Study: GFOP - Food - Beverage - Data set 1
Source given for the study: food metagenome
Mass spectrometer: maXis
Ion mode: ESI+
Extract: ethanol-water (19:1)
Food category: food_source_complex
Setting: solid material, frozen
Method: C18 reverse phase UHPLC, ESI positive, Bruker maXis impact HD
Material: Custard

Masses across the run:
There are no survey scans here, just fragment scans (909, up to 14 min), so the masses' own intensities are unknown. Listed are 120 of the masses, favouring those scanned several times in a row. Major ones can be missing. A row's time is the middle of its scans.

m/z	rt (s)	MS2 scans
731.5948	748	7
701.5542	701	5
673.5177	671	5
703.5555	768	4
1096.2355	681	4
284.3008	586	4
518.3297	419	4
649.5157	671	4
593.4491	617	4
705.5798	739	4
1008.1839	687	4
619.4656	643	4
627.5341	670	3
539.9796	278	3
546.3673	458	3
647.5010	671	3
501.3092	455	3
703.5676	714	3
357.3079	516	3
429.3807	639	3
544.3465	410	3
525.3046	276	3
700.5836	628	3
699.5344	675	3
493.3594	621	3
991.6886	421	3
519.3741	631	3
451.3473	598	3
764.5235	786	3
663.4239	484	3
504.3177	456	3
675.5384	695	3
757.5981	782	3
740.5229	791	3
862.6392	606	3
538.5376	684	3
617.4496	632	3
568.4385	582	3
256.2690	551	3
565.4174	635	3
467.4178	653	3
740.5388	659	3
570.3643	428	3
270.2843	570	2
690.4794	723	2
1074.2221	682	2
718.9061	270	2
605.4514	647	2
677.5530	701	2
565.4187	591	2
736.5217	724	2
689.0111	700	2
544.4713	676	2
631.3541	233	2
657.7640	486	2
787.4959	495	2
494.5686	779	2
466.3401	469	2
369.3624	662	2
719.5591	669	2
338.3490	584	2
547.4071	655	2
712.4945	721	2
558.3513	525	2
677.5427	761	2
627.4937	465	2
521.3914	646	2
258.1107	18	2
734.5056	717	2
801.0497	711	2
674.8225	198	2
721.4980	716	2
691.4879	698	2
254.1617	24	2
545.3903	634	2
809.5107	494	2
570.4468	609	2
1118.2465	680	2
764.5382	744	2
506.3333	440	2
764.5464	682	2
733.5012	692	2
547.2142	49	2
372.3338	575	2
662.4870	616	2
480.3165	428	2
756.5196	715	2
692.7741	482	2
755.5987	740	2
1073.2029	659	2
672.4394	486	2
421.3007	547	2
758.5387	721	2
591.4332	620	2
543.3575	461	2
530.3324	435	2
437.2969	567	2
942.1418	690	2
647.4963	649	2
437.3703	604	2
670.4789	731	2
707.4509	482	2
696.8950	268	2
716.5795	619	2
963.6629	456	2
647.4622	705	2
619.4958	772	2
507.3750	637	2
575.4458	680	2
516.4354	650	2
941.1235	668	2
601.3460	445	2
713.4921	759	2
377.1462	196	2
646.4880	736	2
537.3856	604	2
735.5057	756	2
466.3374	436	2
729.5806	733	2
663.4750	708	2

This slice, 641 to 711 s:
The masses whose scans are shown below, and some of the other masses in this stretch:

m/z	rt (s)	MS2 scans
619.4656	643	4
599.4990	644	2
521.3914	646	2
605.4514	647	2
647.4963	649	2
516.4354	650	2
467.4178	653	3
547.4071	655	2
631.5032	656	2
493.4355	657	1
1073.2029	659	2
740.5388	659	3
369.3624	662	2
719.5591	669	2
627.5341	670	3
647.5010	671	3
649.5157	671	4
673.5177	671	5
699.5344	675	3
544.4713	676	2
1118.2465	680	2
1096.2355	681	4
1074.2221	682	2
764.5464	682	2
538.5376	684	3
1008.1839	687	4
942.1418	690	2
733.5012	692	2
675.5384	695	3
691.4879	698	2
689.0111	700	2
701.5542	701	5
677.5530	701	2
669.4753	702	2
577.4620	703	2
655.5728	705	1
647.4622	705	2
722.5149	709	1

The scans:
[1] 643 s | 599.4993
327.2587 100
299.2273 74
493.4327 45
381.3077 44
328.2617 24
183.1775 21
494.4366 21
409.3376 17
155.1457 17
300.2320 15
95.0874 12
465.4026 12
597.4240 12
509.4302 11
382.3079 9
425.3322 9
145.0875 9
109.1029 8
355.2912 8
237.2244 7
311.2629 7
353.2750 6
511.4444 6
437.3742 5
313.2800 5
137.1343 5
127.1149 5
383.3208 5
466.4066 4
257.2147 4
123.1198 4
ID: Tentative composition C37H68NaO4+. Another ion of the same compound would help confirm this. Much of the strong signal is not assigned to this ion.

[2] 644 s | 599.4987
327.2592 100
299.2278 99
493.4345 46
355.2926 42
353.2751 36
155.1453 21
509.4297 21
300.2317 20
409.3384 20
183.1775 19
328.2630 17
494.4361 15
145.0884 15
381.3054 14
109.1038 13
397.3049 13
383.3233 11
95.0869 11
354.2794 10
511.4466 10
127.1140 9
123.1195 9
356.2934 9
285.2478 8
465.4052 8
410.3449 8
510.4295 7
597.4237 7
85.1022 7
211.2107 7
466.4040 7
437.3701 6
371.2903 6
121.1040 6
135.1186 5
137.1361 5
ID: Tentative composition C37H68NaO4+. Another ion of the same compound would help confirm this. Much of the strong signal is not assigned to this ion.

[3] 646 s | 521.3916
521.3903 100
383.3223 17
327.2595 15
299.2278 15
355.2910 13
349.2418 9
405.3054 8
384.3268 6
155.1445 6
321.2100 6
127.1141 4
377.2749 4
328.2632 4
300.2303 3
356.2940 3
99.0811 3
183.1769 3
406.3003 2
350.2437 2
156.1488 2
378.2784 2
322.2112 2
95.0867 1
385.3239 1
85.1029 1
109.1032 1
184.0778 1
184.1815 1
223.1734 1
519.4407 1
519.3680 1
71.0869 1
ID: Fragments with one fitting formula: 155.1445 C10H19O+, 99.0811 C6H11O+, 95.0867 C7H11+. Formula: undetermined. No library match.

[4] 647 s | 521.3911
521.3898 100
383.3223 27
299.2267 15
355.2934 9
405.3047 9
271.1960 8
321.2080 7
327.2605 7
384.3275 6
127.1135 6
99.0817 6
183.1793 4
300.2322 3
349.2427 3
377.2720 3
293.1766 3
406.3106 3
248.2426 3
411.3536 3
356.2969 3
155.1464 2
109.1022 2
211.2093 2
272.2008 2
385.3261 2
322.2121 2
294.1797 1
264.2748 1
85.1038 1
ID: Fragments with one fitting formula: 109.1022 C8H13+, 99.0817 C6H11O+. Formula: undetermined. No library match.

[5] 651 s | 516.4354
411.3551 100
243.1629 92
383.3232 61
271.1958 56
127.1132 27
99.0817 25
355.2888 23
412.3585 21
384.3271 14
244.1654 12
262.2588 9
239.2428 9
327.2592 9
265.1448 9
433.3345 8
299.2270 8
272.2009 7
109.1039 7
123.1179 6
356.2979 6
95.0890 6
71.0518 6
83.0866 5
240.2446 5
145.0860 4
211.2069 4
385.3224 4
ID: Fragments with one fitting formula: 127.1132 C8H15O+, 123.1179 C9H15+, 99.0817 C6H11O+, 83.0866 C6H11+. Formula: undetermined. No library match.

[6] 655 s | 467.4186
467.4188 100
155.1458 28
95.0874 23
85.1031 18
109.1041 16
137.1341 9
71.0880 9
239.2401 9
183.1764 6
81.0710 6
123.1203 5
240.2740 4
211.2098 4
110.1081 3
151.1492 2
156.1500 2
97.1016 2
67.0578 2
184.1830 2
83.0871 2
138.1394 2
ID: Fragments with one fitting formula: 151.1492 C11H19+, 97.1016 C7H13+, 81.0710 C6H9+. Formula: undetermined. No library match.

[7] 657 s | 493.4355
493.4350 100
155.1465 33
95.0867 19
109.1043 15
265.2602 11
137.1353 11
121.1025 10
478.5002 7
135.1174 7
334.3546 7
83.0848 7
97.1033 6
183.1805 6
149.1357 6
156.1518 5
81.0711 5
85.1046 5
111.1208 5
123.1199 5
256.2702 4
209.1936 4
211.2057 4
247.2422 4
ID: Fragments with one fitting formula: 135.1174 C10H15+, 121.1025 C9H13+, 95.0867 C7H11+, 83.0848 C6H11+, 81.0711 C6H9+. Formula: undetermined. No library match.

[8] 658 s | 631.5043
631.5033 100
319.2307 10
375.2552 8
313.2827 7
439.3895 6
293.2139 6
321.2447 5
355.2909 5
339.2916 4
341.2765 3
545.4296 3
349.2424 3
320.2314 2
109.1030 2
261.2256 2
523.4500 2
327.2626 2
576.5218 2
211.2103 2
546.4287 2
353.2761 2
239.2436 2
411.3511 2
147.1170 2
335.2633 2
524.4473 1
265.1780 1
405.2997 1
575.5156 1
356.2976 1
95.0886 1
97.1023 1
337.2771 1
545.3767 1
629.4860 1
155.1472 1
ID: Fragments with one fitting formula: 147.1170 C11H15+, 97.1023 C7H13+. Formula: undetermined. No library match.

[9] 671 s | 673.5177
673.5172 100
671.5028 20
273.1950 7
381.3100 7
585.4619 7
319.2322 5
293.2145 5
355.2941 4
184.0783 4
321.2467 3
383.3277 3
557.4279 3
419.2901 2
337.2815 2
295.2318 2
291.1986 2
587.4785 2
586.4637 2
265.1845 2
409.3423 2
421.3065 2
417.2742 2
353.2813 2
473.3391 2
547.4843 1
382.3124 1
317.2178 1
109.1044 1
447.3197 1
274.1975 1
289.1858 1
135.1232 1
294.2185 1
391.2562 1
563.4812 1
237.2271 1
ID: Tentative composition C40H74KO5+. Another ion of the same compound would help confirm this.

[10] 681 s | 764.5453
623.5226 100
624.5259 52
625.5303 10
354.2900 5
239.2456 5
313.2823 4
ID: Tentative composition C40H79NO10P+.
Peaks: 623.5226: C38H71O6+

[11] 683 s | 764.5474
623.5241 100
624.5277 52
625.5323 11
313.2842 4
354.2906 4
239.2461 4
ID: Tentative composition C40H79NO10P+.
Peaks: 623.5241: C38H71O6+

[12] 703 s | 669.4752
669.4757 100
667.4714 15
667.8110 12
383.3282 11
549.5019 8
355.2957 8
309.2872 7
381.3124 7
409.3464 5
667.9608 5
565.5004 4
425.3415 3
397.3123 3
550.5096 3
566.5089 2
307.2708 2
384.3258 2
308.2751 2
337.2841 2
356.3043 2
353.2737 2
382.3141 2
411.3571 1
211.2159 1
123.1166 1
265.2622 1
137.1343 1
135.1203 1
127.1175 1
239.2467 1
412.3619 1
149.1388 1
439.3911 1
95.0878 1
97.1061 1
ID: Fragments with one fitting formula: 149.1388 C5H17N4O+, 123.1166 C9H15+. Formula: undetermined. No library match.

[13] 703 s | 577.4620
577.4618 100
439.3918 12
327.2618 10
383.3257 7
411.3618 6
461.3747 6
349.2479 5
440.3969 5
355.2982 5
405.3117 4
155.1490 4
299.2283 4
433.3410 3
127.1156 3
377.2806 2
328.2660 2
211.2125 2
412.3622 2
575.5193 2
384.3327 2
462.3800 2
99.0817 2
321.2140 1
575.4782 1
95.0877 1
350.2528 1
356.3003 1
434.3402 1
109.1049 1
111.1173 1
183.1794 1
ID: Fragments with one fitting formula: 111.1173 C8H15+, 99.0817 C6H11O+. Formula: undetermined. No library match.

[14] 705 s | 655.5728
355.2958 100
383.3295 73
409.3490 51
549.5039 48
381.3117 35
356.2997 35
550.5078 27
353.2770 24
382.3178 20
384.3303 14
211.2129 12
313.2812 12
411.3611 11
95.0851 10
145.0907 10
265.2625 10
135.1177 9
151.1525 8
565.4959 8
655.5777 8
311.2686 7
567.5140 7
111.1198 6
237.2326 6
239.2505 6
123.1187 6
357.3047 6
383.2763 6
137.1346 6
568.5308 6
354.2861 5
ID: Fragments with one fitting formula: 135.1177 C10H15+, 95.0851 C7H11+. Formula: undetermined. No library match.

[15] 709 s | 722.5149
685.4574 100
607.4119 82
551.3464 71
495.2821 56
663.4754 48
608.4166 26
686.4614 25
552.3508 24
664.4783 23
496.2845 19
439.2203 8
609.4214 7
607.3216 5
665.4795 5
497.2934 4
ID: Tentative composition C41H73NO7P+. This scan alone may not settle the call.

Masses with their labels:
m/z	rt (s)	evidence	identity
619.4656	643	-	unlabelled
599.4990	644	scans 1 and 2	tentatively C37H68NaO4+ (the spectrum may be mixed)
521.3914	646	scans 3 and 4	unlabelled
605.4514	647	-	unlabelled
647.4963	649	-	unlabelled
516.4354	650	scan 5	unlabelled
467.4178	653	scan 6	unlabelled
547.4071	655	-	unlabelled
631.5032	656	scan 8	unlabelled
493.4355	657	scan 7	unlabelled
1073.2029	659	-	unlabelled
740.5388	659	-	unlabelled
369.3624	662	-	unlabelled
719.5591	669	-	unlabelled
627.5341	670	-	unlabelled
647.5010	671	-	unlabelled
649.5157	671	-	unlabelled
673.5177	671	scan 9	tentatively C40H74KO5+
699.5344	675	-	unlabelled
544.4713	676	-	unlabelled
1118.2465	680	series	likely a PEG-type polymer or detergent, one of a series 44.026 Da apart in neutral mass
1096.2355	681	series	likely a PEG-type polymer or detergent, one of a series 44.026 Da apart in neutral mass
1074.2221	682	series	likely a PEG-type polymer or detergent, one of a series 44.026 Da apart in neutral mass
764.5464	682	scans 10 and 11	tentatively C40H79NO10P+
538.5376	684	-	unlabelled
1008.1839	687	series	likely a PEG-type polymer or detergent, one of a series 44.026 Da apart in neutral mass
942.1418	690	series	likely a PEG-type polymer or detergent, one of a series 44.026 Da apart in neutral mass
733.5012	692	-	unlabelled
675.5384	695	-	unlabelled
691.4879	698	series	likely a PEG-type polymer or detergent, one of a series 44.026 Da apart in neutral mass
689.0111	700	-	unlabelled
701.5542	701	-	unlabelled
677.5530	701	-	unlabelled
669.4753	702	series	likely a PEG-type polymer or detergent, one of a series 44.026 Da apart in neutral mass
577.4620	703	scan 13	unlabelled
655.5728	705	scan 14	unlabelled
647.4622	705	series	likely a PEG-type polymer or detergent, one of a series 44.026 Da apart in neutral mass
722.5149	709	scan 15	tentatively C41H73NO7P+